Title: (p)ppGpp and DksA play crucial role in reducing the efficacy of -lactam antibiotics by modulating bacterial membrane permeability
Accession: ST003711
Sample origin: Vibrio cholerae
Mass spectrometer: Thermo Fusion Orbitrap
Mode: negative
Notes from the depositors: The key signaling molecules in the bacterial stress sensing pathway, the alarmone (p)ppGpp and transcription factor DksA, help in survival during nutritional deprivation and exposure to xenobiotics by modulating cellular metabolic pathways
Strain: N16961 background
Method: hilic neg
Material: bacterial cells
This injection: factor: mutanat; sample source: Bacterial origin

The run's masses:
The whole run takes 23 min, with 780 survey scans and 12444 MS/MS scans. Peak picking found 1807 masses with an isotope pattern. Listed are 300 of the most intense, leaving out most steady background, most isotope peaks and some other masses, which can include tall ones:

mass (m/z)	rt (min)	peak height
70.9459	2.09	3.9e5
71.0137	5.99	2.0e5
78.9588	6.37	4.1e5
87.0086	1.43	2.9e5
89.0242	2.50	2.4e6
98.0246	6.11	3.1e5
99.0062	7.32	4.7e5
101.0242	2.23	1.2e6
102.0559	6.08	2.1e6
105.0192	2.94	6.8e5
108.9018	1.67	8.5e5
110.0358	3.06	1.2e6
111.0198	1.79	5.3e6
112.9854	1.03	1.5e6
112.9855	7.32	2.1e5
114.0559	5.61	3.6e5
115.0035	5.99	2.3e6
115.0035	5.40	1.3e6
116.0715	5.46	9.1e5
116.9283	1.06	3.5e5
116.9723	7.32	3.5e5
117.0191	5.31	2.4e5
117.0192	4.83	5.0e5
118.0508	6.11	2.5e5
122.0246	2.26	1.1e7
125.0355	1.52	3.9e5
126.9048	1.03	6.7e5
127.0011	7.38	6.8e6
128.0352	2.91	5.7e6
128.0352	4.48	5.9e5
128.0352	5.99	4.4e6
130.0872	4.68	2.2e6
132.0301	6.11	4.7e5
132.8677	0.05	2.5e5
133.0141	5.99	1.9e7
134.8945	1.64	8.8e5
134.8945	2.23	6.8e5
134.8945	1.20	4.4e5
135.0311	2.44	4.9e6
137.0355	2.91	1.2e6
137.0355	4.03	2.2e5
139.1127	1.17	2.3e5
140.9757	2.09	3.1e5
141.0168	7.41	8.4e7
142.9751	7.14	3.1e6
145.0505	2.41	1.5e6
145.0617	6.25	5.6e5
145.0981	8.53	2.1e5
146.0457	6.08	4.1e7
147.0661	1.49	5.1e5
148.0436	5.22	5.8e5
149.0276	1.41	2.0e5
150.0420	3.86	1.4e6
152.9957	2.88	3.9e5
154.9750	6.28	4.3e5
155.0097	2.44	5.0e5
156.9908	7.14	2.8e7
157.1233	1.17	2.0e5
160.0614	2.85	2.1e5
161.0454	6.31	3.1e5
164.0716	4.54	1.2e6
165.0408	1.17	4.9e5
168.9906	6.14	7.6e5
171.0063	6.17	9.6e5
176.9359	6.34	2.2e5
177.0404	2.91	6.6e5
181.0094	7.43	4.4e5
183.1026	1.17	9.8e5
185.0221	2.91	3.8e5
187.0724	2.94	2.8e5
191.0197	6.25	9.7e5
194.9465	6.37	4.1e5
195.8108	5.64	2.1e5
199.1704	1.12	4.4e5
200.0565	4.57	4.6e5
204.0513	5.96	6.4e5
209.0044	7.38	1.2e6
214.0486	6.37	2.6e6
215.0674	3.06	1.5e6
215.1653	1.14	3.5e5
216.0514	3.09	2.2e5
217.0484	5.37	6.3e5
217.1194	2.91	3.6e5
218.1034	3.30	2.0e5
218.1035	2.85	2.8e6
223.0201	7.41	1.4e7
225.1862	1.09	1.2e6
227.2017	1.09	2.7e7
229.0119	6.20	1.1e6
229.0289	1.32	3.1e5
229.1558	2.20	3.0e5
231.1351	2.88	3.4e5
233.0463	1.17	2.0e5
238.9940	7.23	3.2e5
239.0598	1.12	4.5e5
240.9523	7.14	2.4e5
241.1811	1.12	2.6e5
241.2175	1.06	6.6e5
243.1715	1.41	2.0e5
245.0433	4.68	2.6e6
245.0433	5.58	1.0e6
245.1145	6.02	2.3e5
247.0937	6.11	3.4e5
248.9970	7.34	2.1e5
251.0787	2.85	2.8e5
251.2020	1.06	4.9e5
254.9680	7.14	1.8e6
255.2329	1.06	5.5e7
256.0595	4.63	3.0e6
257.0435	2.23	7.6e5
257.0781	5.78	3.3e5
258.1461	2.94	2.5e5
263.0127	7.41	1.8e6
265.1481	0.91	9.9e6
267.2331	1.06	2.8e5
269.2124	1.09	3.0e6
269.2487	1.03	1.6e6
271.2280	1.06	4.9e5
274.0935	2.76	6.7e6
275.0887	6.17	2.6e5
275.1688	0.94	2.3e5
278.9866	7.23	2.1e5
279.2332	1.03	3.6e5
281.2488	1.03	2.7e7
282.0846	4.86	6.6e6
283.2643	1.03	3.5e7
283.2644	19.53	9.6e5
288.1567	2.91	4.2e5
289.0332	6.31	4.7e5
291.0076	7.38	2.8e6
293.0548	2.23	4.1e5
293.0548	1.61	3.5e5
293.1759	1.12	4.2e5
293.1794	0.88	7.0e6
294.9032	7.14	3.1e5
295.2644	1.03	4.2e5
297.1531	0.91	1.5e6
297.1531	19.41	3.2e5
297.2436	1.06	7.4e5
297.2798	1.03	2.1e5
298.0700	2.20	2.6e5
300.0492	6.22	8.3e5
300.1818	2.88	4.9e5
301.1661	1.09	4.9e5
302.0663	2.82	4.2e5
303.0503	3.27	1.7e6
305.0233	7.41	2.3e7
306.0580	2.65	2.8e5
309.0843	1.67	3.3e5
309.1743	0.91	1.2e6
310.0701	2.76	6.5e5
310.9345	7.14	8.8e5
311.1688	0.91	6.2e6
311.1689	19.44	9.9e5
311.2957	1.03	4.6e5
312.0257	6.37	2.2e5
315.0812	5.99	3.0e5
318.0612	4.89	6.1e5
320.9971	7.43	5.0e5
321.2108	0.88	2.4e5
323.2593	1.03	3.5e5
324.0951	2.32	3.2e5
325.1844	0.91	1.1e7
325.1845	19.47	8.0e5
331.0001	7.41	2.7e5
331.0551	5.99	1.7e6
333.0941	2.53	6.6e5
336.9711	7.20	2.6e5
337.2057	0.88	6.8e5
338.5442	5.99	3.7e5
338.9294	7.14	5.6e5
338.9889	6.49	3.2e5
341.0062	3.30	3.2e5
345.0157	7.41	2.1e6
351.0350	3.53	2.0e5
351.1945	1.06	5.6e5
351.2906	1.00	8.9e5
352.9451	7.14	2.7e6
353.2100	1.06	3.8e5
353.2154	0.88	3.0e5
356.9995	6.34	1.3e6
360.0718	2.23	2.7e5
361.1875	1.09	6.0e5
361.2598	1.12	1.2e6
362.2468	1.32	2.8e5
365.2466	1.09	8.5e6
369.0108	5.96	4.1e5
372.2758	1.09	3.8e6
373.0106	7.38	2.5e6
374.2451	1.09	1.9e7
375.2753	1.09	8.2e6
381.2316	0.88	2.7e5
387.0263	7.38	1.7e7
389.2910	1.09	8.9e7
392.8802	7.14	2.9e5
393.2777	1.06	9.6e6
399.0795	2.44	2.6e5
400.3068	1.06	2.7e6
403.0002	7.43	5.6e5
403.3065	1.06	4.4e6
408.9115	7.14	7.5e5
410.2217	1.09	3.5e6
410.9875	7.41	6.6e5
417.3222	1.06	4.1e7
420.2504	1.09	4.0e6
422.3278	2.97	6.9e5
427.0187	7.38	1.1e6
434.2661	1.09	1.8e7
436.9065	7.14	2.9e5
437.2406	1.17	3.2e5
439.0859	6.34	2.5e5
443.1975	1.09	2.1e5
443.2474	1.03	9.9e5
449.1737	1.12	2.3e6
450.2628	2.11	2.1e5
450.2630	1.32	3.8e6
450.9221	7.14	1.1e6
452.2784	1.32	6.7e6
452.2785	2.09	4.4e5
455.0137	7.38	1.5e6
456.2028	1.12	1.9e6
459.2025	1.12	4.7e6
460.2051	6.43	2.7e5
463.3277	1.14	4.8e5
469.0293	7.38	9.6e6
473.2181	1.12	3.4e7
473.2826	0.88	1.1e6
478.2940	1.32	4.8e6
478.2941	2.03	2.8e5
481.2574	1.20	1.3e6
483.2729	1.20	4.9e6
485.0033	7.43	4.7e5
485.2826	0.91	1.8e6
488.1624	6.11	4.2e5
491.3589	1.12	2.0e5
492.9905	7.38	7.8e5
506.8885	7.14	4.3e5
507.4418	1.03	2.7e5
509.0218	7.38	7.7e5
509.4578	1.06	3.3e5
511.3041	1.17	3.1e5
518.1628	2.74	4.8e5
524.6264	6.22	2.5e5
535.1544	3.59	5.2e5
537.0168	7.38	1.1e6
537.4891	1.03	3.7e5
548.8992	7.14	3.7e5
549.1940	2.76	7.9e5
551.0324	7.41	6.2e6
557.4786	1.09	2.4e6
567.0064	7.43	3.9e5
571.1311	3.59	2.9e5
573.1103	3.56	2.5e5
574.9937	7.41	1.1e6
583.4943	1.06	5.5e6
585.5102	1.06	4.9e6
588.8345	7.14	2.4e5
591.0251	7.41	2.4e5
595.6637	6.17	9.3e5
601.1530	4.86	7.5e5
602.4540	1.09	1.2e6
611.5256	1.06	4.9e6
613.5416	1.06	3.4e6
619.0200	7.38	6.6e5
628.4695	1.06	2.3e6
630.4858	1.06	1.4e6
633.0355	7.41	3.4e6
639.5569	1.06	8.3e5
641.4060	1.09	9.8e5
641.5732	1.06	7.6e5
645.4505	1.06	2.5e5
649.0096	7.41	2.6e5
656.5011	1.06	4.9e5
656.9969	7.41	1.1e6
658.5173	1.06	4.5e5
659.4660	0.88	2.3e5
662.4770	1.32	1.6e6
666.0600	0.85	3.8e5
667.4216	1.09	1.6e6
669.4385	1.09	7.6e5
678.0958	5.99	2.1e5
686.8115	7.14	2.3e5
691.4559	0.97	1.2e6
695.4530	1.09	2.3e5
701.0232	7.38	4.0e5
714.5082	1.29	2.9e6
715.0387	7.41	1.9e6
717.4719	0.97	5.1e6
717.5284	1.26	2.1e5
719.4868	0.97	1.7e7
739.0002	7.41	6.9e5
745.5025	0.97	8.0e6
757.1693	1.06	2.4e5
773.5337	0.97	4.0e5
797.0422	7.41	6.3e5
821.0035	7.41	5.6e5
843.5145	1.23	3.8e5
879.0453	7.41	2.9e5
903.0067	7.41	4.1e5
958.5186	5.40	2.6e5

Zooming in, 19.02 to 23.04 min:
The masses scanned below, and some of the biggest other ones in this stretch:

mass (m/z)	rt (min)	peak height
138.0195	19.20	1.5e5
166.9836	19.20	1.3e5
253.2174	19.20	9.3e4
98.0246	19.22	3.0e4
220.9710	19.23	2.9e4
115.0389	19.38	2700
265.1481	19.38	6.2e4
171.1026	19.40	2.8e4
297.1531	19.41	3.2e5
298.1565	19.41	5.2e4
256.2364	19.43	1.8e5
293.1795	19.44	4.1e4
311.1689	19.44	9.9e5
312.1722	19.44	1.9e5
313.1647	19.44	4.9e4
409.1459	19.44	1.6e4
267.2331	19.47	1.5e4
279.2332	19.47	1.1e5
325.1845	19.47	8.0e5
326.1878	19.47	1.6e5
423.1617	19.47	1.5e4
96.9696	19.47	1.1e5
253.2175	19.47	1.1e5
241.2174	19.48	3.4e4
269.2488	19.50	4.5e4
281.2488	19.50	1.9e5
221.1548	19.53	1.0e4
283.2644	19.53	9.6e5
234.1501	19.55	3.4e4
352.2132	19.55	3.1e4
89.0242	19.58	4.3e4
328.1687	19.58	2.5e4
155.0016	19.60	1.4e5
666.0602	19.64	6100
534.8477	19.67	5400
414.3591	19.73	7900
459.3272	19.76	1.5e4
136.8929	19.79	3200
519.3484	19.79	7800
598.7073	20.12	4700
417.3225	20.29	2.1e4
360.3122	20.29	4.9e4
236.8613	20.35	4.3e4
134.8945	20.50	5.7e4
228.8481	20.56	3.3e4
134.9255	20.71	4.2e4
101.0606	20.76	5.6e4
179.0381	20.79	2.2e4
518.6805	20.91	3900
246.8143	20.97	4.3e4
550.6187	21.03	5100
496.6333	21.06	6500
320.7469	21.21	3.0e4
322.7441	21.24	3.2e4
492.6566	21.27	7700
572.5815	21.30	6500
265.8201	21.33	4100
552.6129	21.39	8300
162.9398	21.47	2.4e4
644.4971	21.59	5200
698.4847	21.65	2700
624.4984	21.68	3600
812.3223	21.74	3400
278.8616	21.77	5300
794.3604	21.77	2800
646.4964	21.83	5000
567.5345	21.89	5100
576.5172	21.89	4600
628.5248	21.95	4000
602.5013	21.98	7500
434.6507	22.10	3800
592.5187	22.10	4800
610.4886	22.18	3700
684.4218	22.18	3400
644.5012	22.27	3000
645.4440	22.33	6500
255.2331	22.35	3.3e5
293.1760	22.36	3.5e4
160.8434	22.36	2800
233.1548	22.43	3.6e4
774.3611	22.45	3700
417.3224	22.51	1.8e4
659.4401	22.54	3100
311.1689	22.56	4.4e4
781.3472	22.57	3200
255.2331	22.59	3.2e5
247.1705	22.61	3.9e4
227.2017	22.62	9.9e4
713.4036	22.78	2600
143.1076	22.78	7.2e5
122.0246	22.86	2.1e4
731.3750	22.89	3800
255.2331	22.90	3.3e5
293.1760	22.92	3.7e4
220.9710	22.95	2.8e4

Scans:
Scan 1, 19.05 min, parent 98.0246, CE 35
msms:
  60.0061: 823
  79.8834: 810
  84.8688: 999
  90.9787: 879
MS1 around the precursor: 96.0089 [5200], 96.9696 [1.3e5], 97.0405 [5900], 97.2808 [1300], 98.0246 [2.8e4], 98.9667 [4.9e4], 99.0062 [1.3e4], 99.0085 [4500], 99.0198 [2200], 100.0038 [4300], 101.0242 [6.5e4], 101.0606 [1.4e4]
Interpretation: Tentative composition C4H4NO2-. Possibly formed in the source. Some main peaks are unassigned, so the spectrum may be mixed.

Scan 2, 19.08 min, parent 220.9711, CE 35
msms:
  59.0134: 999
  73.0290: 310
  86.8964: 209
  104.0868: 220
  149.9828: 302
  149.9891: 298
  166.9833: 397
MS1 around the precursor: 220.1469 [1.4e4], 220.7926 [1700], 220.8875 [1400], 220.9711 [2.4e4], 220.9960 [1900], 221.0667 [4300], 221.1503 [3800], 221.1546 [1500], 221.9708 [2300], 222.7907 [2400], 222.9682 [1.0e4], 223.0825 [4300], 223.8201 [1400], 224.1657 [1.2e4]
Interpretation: Unknown.

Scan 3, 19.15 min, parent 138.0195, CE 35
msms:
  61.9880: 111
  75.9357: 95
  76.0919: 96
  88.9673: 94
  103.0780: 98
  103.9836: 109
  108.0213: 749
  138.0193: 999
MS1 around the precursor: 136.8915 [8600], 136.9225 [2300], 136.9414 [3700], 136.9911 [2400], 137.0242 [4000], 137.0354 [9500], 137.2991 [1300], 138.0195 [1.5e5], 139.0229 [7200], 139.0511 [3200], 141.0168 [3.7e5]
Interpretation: Ion formula C6H4NO3-; adduct and structure open.

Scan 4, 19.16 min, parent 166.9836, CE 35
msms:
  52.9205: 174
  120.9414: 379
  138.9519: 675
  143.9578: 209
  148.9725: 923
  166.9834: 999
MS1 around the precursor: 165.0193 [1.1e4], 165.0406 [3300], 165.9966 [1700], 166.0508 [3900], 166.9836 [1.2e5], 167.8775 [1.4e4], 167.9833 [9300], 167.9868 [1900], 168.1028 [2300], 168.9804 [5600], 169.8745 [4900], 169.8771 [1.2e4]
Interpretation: Reads as inorganic or metal-containing ion. (p = 0.65)

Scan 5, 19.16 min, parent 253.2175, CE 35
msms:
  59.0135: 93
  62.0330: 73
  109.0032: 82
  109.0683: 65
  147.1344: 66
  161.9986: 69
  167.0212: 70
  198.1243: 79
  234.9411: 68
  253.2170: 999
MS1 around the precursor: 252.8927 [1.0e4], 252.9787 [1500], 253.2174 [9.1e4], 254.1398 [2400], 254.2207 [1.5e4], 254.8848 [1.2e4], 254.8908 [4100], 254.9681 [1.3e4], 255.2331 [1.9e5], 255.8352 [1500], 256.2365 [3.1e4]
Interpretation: Tentative composition C16H29O2-.

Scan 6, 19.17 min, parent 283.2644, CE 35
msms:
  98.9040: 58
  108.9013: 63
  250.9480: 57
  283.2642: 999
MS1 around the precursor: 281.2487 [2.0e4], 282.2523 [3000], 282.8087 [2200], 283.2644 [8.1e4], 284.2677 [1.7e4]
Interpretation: Tentative composition C18H35O2-.

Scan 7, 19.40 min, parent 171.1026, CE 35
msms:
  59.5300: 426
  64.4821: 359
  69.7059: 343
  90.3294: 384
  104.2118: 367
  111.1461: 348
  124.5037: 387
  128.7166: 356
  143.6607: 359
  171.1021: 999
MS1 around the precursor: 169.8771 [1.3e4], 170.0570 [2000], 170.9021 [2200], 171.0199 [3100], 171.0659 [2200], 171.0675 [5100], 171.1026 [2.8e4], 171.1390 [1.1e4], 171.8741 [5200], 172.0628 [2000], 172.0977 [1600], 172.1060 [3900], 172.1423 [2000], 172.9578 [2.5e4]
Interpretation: Tentative composition C9H15O3-. A better scan would help confirm this. Some main peaks are unassigned, so the spectrum may be mixed.

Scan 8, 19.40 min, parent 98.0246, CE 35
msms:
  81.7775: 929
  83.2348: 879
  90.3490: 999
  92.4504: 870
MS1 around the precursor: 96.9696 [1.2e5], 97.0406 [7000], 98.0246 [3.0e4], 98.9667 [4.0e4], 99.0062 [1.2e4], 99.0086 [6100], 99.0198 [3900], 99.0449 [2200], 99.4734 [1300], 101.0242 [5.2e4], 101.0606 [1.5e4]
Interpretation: Tentative composition C4H4NO2-. A better scan would help confirm this. Some main peaks are unassigned, so the spectrum may be mixed.

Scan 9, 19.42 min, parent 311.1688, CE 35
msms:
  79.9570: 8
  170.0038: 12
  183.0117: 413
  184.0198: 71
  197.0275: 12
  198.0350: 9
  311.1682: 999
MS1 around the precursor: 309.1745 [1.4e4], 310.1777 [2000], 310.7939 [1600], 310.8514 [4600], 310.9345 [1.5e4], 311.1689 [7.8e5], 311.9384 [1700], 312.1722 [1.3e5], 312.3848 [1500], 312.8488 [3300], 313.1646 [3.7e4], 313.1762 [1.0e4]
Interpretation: Ion C17H27O3S-, likely [M-H]- of C17H28O3S; structure open. (p = 0.99). Likely class: Benzene and substituted derivatives.
Ranked candidates for C17H28O3S [M-H]-: 4-undecan-3-ylbenzenesulfonic acid, CCCCCCCCC(CC)c1ccc(S(=O)(=O)O)cc1: 0.13; 4-undecan-6-ylbenzenesulfonic acid, CCCCCC(CCCCC)c1ccc(S(=O)(=O)O)cc1: 0.11; C11-LAS, CCCCCCC(CCCC)c1ccc(S(=O)(=O)O)cc1: 0.07; 4-undecan-2-ylbenzenesulfonic acid, CCCCCCCCCC(C)c1ccc(S(=O)(=O)O)cc1: 0.07; none of these: 0.62
Annotated peaks: 311.1682 C17H27O3S- precursor; 184.0198 C8H8O3S-•; 183.0117 C8H7O3S-

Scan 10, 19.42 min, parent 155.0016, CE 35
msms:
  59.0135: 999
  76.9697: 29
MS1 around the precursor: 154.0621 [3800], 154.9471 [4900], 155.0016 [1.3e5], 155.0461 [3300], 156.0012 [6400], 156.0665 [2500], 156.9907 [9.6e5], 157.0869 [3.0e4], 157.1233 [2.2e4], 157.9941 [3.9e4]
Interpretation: Tentative composition C3H7O5S-. This spectrum alone may not be enough to confirm it. (p = 0.84).
Ranked candidates for C3H8O5S [M-H]-: LLQ, O=S(=O)(O)CC(O)CO: 0.45; 2,2-dihydroxypropane-1-sulfonic acid, CC(O)(O)CS(=O)(=O)O: 0.03; none of these: 0.52
Annotated peaks: 59.0135 C2H3O2- (loss of CH4O3S)

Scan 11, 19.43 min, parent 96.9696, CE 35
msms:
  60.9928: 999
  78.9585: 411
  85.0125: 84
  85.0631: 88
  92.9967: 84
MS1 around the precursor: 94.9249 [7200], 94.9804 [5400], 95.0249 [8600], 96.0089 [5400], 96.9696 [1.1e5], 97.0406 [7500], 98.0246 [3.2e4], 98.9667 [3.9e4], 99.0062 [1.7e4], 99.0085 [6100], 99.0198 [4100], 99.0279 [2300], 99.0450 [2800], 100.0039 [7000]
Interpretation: Ion CH2ClO3-, likely [M-H]- of CH3ClO3; structure open. A better scan would help confirm this. (p = 0.82).
Ranked candidates: chloromethanetriol, OC(O)(O)Cl as [M-H]-: 0.28; Carbonic acid, O=C(O)O as [M+Cl]-: 0.09; none of these: 0.63
Annotated peaks: 78.9585 CClO2- (loss of H2O); 60.9928 CHO3- (loss of HCl)

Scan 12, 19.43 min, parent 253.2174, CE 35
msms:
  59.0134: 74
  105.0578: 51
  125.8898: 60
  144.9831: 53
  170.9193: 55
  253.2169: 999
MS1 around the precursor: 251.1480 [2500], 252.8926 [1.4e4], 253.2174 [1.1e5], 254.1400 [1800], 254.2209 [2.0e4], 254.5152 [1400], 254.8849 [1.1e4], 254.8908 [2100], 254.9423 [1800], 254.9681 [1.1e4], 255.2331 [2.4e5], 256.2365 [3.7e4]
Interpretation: Tentative composition C16H29O2-.

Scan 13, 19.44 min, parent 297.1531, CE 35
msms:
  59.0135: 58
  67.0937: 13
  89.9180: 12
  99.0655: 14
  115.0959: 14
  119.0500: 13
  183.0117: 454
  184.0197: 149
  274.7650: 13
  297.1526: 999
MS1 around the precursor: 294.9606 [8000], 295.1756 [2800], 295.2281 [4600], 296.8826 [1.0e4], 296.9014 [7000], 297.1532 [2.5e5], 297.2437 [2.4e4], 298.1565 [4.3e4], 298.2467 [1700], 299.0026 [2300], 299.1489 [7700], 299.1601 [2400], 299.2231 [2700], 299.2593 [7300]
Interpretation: Ion C16H25O3S-, likely [M-H]- of C16H26O3S; structure open. (p = 0.97). Likely class: Benzene and substituted derivatives.
Ranked candidates for C16H26O3S [M-H]-: 4-decan-3-ylbenzenesulfonic acid, CCCCCCCC(CC)c1ccc(S(=O)(=O)O)cc1: 0.09; 4-decan-2-ylbenzenesulfonic acid, CCCCCCCCC(C)c1ccc(S(=O)(=O)O)cc1: 0.07; 4-decylbenzenesulfonic acid, CCCCCCCCCCc1ccc(S(=O)(=O)O)cc1: 0.05; 4-decan-5-ylbenzenesulfonic acid, CCCCCC(CCCC)c1ccc(S(=O)(=O)O)cc1: 0.04; C10-LAS, CCCCCCC(CCC)c1ccc(S(=O)(=O)O)cc1: 0.04; none of these: 0.71
Annotated peaks: 297.1526 C16H25O3S- precursor; 184.0197 C8H8O3S-•; 183.0117 C8H7O3S-; 59.0135 C2H3O2-

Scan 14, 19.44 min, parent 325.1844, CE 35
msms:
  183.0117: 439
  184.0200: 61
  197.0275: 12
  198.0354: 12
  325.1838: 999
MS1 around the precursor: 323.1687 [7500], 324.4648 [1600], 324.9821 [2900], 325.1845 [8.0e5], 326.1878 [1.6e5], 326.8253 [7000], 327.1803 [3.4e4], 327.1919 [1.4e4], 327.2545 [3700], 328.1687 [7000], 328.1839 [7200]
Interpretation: [M-H]- of C18H30O3S; a weak lead is 4-dodecan-6-ylbenzenesulfonic acid, CCCCCCC(CCCCC)c1ccc(S(=O)(=O)O)cc1 or something close to it. (p = 0.52). Likely class: Benzene and substituted derivatives.
Annotated peaks: 325.1838 C18H29O3S- precursor; 184.0200 C8H8O3S-•; 183.0117 C8H7O3S-

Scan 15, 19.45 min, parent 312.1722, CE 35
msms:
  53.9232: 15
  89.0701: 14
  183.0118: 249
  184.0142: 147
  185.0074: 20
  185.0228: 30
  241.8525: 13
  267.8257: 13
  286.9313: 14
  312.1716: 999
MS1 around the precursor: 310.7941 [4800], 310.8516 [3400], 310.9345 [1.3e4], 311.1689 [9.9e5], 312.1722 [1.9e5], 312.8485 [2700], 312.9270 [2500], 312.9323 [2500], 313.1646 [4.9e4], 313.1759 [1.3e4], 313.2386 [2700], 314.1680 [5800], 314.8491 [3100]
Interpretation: Ion C17H27O3S-, likely [M-H]- of C17H28O3S; structure open. (p = 0.93) Likely class: Benzene and substituted derivatives. What was isolated is the M+1 isotope of that ion.

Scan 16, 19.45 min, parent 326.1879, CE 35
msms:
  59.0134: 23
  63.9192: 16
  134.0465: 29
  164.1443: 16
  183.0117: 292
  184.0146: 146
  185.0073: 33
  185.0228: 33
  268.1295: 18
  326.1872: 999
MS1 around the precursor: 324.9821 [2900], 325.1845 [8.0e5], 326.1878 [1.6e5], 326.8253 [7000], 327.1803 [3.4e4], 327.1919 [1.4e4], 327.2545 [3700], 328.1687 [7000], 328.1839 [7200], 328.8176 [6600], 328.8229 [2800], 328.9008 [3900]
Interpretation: [M-H]- of C18H30O3S; a weak lead is 4-dodecan-6-ylbenzenesulfonic acid, CCCCCCC(CCCCC)c1ccc(S(=O)(=O)O)cc1 or something close to it. (p = 0.51) Likely class: Benzene and substituted derivatives. What was isolated is the M+1 isotope of that ion.

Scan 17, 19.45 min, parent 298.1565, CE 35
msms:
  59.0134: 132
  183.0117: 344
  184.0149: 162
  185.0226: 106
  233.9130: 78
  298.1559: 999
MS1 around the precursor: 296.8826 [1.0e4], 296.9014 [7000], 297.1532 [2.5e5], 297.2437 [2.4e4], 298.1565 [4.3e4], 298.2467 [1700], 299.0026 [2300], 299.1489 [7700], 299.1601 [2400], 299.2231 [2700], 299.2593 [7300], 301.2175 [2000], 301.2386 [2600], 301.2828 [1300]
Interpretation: Ion C16H25O3S-, likely [M-H]- of C16H26O3S; structure open. (p = 0.93) Likely class: Benzene and substituted derivatives. What was isolated is the M+1 isotope of that ion.

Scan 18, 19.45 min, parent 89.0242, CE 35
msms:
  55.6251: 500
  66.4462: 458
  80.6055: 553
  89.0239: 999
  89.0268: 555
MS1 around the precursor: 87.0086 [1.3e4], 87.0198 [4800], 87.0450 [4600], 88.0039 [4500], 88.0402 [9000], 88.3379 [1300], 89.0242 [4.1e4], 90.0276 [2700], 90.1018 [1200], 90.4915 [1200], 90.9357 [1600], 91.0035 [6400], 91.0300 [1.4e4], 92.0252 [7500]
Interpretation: Tentative composition C3H5O3-. Possibly formed in the source.

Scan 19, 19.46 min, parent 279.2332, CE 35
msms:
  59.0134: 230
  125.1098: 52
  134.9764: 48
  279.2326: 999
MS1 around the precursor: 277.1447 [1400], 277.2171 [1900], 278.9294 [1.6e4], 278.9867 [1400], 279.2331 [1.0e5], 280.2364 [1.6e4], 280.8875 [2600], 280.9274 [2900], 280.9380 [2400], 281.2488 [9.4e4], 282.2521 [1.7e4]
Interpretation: Tentative composition C18H31O2-. (p = 0.85).
Annotated peaks: 279.2326 C18H31O2- precursor; 59.0134 C2H3O2-

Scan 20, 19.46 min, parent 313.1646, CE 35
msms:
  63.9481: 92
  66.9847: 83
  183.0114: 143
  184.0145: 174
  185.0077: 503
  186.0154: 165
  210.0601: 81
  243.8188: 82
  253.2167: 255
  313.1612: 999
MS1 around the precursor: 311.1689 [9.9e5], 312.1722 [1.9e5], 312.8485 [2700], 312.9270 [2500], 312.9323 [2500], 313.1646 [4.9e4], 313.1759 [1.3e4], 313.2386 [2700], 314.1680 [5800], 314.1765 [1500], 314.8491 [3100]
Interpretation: Tentative composition C17H27O3S-. What was isolated is the M+2 isotope of that ion.

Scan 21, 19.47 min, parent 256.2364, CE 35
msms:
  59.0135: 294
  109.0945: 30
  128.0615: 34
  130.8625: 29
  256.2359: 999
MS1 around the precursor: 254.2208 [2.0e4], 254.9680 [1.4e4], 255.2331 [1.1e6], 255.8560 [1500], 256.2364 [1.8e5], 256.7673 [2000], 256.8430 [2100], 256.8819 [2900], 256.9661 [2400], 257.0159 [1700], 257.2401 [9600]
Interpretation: Ion C16H31O2-, likely [M-H]- of C16H32O2; structure open. What was isolated is the M+1 isotope of that ion. (p = 0.77)

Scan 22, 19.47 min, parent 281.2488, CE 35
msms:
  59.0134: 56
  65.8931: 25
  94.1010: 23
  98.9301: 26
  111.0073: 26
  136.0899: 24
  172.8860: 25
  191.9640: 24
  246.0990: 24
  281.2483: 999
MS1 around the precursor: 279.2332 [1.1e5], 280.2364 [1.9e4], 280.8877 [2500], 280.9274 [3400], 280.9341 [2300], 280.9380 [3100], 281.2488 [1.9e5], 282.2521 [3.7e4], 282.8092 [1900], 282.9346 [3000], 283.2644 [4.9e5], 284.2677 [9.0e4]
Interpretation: Tentative composition C18H33O2-.

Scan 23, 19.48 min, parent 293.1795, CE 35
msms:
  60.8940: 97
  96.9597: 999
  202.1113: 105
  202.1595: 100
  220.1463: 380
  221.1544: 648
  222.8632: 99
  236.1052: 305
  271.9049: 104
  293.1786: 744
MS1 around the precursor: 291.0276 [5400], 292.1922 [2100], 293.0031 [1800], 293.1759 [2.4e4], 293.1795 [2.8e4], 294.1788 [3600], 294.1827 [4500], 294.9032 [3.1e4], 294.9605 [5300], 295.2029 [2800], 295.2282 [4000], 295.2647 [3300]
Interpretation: Likely Myristyl sulfate, CCCCCCCCCCCCCCOS(=O)(=O)O or a close isomer (C14H30O4S, [M-H]-). (p = 0.75). Likely class: Organic sulfuric acids and derivatives. A better scan would help confirm this.
Annotated peaks: 293.1786 C14H29O4S- precursor; 221.1544 C14H21O2-; 96.9597 HO4S-

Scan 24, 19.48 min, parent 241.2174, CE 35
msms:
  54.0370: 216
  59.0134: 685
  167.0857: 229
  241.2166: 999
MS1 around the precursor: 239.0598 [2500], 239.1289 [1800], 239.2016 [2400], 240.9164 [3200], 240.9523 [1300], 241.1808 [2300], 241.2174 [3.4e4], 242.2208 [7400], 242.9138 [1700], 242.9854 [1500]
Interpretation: Ion C15H29O2-, likely [M-H]- of C15H30O2; structure open. (p = 0.76).
Ranked candidates for C15H30O2 [M-H]-: Tridecyl acetate, CCCCCCCCCCCCCOC(C)=O: 0.09; 11-methyldodecyl acetate, CC(=O)OCCCCCCCCCCC(C)C: 0.05; tridecan-4-yl acetate, CCCCCCCCCC(CCC)OC(C)=O: 0.03; none of these: 0.83
Annotated peaks: 241.2166 C15H29O2- precursor; 59.0134 C2H3O2-

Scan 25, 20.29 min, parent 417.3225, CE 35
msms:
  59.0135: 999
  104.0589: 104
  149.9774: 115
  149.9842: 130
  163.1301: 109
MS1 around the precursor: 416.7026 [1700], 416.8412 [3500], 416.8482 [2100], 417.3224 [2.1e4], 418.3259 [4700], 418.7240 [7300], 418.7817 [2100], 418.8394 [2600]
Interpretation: Tentative composition C23H45O6-. (p = 0.89).
Annotated peaks: 59.0135 C2H3O2-

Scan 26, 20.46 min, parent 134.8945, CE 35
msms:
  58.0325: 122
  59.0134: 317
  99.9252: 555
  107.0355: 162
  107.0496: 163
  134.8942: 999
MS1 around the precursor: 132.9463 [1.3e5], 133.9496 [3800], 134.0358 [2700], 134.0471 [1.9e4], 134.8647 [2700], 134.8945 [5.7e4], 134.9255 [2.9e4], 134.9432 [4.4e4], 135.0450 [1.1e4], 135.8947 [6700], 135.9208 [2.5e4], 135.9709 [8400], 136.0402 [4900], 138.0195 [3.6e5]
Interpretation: Unassigned. The spectrum may be mixed.

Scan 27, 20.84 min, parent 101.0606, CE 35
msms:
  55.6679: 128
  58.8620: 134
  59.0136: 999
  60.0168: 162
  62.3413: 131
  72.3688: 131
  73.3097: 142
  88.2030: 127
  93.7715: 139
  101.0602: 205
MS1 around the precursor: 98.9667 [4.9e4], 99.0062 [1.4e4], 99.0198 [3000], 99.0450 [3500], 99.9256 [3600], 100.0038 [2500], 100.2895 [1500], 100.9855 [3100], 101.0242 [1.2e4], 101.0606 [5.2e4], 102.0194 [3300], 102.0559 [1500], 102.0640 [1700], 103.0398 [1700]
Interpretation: Ion C5H9O2-, likely [M-H]- of C5H10O2; structure open. Some main peaks are unassigned, so the spectrum may be mixed.

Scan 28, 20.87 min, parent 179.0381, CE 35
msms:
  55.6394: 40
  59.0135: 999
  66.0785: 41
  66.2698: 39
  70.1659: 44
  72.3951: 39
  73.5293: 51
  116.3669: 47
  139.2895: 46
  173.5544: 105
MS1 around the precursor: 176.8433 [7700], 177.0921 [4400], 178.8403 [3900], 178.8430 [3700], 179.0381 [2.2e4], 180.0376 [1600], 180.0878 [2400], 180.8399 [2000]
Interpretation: Ion C6H11O4S-, likely [M-H]- of C6H12O4S; structure open. A better scan would help confirm this. (p = 0.79).
Annotated peaks: 59.0135 C2H3O2-

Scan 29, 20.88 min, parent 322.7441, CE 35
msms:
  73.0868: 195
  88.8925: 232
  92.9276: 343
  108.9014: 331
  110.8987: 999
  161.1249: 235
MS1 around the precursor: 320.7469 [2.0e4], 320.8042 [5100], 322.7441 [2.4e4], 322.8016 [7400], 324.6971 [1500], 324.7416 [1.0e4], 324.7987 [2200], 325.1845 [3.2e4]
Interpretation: Reads as inorganic or metal-containing ion. A better scan would help confirm this. (p = 0.78)

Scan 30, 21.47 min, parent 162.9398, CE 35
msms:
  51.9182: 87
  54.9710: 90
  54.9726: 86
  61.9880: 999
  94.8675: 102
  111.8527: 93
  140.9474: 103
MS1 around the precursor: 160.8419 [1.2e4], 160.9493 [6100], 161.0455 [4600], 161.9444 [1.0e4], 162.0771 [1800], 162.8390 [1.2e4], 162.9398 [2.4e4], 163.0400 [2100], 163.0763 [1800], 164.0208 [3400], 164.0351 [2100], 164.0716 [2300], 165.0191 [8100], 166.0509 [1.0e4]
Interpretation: Reads as inorganic or metal-containing ion. (p = 0.65)

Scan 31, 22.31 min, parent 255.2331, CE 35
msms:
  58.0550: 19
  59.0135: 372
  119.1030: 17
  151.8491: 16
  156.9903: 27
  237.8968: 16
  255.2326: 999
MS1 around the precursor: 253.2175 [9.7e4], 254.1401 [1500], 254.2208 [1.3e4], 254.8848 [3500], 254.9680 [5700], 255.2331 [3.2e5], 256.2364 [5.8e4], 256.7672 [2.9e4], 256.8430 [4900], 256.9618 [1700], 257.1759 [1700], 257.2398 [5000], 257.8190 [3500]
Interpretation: Ion formula C16H31O2-; adduct and structure open. (p = 0.95).
Ranked candidates for C16H32O2 [M-H]-: tetradecan-2-yl acetate, CCCCCCCCCCCCC(C)OC(C)=O: 0.10; tetradecan-6-yl acetate, CCCCCCCCC(CCCCC)OC(C)=O: 0.07; tetradecan-7-yl acetate, CCCCCCCC(CCCCCC)OC(C)=O: 0.07; none of these: 0.76
Annotated peaks: 255.2326 C16H31O2- precursor; 59.0135 C2H3O2-

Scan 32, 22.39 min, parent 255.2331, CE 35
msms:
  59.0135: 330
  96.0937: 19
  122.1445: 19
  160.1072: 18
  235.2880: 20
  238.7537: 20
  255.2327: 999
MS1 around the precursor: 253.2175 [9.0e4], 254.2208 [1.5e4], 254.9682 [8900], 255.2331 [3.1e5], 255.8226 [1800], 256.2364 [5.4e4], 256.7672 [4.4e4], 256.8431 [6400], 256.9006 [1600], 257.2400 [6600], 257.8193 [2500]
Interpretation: Ion formula C16H31O2-; adduct and structure open. (p = 0.91).
Ranked candidates for C16H32O2 [M-H]-: tetradecan-2-yl acetate, CCCCCCCCCCCCC(C)OC(C)=O: 0.10; tetradecan-6-yl acetate, CCCCCCCCC(CCCCC)OC(C)=O: 0.07; tetradecan-7-yl acetate, CCCCCCCC(CCCCCC)OC(C)=O: 0.06; none of these: 0.77
Annotated peaks: 255.2327 C16H31O2- precursor; 59.0135 C2H3O2-

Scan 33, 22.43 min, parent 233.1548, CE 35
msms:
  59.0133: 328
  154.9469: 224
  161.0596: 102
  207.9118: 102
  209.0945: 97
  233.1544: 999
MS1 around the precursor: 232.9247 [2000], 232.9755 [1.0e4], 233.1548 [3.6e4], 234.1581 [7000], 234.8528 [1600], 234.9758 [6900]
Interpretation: Ion formula C15H21O2-; adduct and structure open. (p = 0.98).
Annotated peaks: 233.1544 C15H21O2- precursor; 161.0596 C10H9O2- (loss of C5H12); 59.0133 C2H3O2-

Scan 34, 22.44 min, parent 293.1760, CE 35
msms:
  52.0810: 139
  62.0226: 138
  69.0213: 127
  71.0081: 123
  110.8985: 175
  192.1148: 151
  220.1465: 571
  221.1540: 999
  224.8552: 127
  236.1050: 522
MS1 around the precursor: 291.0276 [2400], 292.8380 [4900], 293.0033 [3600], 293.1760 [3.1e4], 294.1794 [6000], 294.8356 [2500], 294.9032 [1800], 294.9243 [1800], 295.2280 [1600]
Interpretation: Ion formula C17H25O4-; adduct and structure open. (p = 1.00).
Annotated peaks: 236.1050 C13H16O4-•; 221.1540 C14H21O2- (loss of C3H4O2); 220.1465 C14H20O2-•; 192.1148 C12H16O2-•

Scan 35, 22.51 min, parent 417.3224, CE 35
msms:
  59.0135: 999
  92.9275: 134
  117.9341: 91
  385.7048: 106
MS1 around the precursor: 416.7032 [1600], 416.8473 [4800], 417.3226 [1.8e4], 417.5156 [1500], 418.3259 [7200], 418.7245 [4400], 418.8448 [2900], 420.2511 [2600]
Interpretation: Ion formula C23H45O6-; adduct and structure open. (p = 0.92).
Annotated peaks: 59.0135 C2H3O2-

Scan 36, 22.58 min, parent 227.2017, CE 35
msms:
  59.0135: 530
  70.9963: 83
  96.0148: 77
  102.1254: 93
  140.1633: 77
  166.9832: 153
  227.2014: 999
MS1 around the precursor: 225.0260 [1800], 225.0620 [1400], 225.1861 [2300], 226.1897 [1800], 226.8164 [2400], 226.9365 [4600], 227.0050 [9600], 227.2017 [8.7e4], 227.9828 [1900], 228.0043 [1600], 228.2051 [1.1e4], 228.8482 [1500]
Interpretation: Ion formula C14H27O2-; adduct and structure open. (p = 0.99).
Ranked candidates for C14H28O2 [M-H]-: Dodecyl acetate, CCCCCCCCCCCCOC(C)=O: 0.15; dodecan-6-yl acetate, CCCCCCC(CCCCC)OC(C)=O: 0.03; none of these: 0.82
Annotated peaks: 227.2014 C14H27O2- precursor; 59.0135 C2H3O2-

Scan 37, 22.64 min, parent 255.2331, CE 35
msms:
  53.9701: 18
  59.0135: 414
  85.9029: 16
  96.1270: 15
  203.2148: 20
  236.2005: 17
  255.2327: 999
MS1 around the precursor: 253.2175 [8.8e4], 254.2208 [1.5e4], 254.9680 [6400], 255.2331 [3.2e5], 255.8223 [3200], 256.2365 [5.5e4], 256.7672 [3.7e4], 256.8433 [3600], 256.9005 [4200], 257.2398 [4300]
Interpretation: Ion formula C16H31O2-; adduct and structure open. (p = 0.95).
Ranked candidates for C16H32O2 [M-H]-: tetradecan-2-yl acetate, CCCCCCCCCCCCC(C)OC(C)=O: 0.10; tetradecan-6-yl acetate, CCCCCCCCC(CCCCC)OC(C)=O: 0.07; tetradecan-7-yl acetate, CCCCCCCC(CCCCCC)OC(C)=O: 0.07; none of these: 0.76
Annotated peaks: 255.2327 C16H31O2- precursor; 59.0135 C2H3O2-

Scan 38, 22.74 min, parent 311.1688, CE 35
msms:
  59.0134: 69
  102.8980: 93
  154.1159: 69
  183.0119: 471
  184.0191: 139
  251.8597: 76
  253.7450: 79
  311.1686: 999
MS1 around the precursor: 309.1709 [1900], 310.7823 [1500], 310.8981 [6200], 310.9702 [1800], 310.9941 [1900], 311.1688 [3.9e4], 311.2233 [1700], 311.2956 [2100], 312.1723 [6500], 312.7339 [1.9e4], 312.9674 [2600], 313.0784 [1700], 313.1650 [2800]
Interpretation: Ion C17H27O3S-, likely [M-H]- of C17H28O3S; structure open. (p = 0.92). Likely class: Benzene and substituted derivatives.
Ranked candidates for C17H28O3S [M-H]-: 4-undecan-3-ylbenzenesulfonic acid, CCCCCCCCC(CC)c1ccc(S(=O)(=O)O)cc1: 0.13; 4-undecan-6-ylbenzenesulfonic acid, CCCCCC(CCCCC)c1ccc(S(=O)(=O)O)cc1: 0.11; C11-LAS, CCCCCCC(CCCC)c1ccc(S(=O)(=O)O)cc1: 0.07; 4-undecan-2-ylbenzenesulfonic acid, CCCCCCCCCC(C)c1ccc(S(=O)(=O)O)cc1: 0.07; none of these: 0.62
Annotated peaks: 311.1686 C17H27O3S- precursor; 184.0191 C8H8O3S-•; 183.0119 C8H7O3S-; 59.0134 C2H3O2-

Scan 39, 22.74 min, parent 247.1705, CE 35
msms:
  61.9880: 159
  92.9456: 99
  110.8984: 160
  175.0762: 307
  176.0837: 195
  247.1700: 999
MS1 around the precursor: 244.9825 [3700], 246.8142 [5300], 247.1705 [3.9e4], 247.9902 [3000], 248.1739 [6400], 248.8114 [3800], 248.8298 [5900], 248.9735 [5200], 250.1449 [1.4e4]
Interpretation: Ion formula C16H23O2-; adduct and structure open. (p = 0.99).
Annotated peaks: 247.1700 C16H23O2- precursor; 176.0837 C11H12O2-•; 175.0762 C11H11O2- (loss of C5H12)

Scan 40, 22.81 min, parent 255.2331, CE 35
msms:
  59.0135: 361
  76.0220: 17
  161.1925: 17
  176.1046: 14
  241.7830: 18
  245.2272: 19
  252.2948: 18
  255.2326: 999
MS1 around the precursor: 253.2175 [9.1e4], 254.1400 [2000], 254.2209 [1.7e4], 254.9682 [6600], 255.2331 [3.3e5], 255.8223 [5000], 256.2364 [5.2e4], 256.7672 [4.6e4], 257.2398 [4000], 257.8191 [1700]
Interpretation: Ion formula C16H31O2-; adduct and structure open. (p = 0.95).
Ranked candidates for C16H32O2 [M-H]-: tetradecan-2-yl acetate, CCCCCCCCCCCCC(C)OC(C)=O: 0.09; tetradecan-6-yl acetate, CCCCCCCCC(CCCCC)OC(C)=O: 0.06; tetradecan-7-yl acetate, CCCCCCCC(CCCCCC)OC(C)=O: 0.06; none of these: 0.79
Annotated peaks: 255.2326 C16H31O2- precursor; 59.0135 C2H3O2-

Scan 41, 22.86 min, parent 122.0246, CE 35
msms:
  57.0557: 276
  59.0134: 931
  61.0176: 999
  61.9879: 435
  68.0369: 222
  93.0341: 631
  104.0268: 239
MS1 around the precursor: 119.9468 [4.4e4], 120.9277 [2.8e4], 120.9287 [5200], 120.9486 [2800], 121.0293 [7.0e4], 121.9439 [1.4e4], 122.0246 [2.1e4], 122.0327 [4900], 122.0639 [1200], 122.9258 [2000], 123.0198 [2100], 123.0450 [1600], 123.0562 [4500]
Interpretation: Tentative composition C6H4NO2-. This spectrum alone may not be enough to confirm it.

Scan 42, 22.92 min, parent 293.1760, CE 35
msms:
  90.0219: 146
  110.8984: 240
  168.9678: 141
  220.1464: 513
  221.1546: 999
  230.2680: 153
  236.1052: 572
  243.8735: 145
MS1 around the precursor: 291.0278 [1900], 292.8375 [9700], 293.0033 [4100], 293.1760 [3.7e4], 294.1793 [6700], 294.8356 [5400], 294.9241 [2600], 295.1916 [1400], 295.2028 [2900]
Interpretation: Ion formula C17H25O4-; adduct and structure open. (p = 1.00).
Annotated peaks: 236.1052 C13H16O4-•; 221.1546 C14H21O2- (loss of C3H4O2); 220.1464 C14H20O2-•

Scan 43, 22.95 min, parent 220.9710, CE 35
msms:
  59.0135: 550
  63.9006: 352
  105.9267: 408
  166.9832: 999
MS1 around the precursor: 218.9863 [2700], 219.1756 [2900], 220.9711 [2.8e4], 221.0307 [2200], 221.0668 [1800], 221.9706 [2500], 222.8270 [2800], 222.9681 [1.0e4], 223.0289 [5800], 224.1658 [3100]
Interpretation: Reads as inorganic or metal-containing ion. (p = 0.65)

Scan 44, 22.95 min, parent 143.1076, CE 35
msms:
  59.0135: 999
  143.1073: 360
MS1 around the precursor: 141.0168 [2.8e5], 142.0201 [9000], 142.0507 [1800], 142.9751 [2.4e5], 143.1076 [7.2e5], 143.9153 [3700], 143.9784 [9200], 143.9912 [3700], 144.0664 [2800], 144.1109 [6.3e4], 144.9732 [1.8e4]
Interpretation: Ion C8H15O2-, likely [M-H]- of C8H16O2; structure open. (p = 0.95).
Ranked candidates for C8H16O2 [M-H]-: Hexyl acetate, CCCCCCOC(C)=O: 0.25; none of these: 0.75
Annotated peaks: 143.1073 C8H15O2- precursor; 59.0135 C2H3O2- (loss of C6H12)

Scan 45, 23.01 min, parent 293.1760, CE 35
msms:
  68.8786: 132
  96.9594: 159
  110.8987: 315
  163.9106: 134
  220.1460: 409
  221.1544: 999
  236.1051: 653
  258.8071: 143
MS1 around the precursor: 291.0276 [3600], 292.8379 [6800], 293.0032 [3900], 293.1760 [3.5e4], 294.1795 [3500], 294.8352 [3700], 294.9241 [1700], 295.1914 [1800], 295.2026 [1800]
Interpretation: Ion formula C17H25O4-; adduct and structure open. (p = 1.00).
Annotated peaks: 236.1051 C13H16O4-•; 221.1544 C14H21O2- (loss of C3H4O2); 220.1460 C14H20O2-•

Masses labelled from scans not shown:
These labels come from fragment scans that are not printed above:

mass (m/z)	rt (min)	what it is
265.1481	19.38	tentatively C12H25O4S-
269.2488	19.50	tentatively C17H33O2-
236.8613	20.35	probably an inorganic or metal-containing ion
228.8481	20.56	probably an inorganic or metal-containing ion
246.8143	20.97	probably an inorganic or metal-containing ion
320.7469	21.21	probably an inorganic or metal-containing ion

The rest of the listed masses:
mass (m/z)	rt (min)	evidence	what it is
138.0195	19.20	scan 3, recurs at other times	probably C6H4NO3- (perhaps background, or a peak's tail)
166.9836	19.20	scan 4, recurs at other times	probably an inorganic or metal-containing ion (perhaps background, or a peak's tail)
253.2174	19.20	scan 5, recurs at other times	tentatively C16H29O2- (perhaps background, or a peak's tail)
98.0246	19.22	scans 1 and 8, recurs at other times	tentatively C4H4NO2- (the spectrum may be mixed) (perhaps background, or a peak's tail)
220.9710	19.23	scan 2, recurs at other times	not assigned (perhaps background, or a peak's tail)
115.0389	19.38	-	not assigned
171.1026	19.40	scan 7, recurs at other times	tentatively C9H15O3- (the spectrum may be mixed) (perhaps background, or a peak's tail)
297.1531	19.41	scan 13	probably C16H26O3S [M-H]-
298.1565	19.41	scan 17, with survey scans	probably an isotope peak of 297.1531
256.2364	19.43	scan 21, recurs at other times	perhaps an isotope peak of C16H31O2- (perhaps background, or a peak's tail)
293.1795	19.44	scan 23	likely Myristyl sulfate or an isomer, C14H30O4S [M-H]-, usually a lab contaminant
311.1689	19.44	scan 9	probably C17H28O3S [M-H]-
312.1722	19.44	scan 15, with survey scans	probably an isotope peak of 311.1689
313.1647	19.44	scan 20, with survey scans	probably an isotope peak of 311.1689
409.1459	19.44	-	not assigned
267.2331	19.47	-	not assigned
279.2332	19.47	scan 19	tentatively C18H31O2-
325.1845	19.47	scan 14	tentatively 4-dodecan-6-ylbenzenesulfonic acid or an isomer, C18H30O3S [M-H]-, usually a lab contaminant
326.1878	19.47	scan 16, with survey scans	probably an isotope peak of 325.1845
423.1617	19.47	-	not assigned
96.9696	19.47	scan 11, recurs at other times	probably CH3ClO3 [M-H]- (perhaps background, or a peak's tail)
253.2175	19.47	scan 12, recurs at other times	tentatively C16H29O2- (perhaps background, or a peak's tail)
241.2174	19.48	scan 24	probably C15H30O2 [M-H]-
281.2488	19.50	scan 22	tentatively C18H33O2-
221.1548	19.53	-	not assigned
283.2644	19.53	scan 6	tentatively C18H35O2-
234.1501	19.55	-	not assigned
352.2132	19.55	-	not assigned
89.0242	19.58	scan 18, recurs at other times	tentatively C3H5O3- (perhaps background, or a peak's tail)
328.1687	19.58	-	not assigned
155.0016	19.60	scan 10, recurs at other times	tentatively C3H7O5S- (perhaps background, or a peak's tail)
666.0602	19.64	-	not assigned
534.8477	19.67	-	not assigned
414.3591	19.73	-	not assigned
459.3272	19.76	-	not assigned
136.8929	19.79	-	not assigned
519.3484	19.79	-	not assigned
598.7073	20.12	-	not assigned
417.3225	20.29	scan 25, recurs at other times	tentatively C23H45O6- (perhaps background, or a peak's tail)
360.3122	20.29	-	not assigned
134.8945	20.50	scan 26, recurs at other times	not assigned (perhaps background, or a peak's tail)
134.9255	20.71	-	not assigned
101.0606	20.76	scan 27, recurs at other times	probably C5H10O2 [M-H]- (the spectrum may be mixed) (perhaps background, or a peak's tail)
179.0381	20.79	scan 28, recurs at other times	probably C6H12O4S [M-H]- (perhaps background, or a peak's tail)
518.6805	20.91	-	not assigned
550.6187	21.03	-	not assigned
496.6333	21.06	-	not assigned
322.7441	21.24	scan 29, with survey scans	probably an isotope peak of 320.7469
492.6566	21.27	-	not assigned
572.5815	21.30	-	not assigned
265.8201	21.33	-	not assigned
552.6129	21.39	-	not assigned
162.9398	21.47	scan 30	probably an inorganic or metal-containing ion
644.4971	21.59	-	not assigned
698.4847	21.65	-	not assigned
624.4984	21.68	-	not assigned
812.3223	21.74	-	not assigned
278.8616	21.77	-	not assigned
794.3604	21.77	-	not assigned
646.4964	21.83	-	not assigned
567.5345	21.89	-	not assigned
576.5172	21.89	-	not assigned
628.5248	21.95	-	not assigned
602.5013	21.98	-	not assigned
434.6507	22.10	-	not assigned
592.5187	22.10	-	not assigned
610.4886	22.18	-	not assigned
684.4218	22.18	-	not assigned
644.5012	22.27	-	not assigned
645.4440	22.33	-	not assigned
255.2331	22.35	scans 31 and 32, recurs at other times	C16H31O2- (perhaps background, or a peak's tail)
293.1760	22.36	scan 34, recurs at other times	C17H25O4- (perhaps background, or a peak's tail)
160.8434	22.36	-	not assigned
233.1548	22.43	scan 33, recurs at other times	C15H21O2- (perhaps background, or a peak's tail)
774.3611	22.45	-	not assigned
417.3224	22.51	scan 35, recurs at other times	C23H45O6- (perhaps background, or a peak's tail)
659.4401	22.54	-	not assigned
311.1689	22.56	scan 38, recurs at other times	probably C17H28O3S [M-H]- (perhaps background, or a peak's tail)
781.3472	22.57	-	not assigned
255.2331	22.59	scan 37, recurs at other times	C16H31O2- (perhaps background, or a peak's tail)
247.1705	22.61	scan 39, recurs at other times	C16H23O2- (perhaps background, or a peak's tail)
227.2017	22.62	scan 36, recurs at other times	C14H27O2- (perhaps background, or a peak's tail)
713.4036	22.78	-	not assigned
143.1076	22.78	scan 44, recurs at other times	probably C8H16O2 [M-H]- (perhaps background, or a peak's tail)
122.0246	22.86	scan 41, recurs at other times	tentatively C6H4NO2- (perhaps background, or a peak's tail)
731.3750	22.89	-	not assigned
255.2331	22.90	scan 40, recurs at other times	C16H31O2- (perhaps background, or a peak's tail)
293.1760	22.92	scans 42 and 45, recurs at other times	C17H25O4- (perhaps background, or a peak's tail)
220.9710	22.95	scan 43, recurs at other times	probably an inorganic or metal-containing ion (perhaps background, or a peak's tail)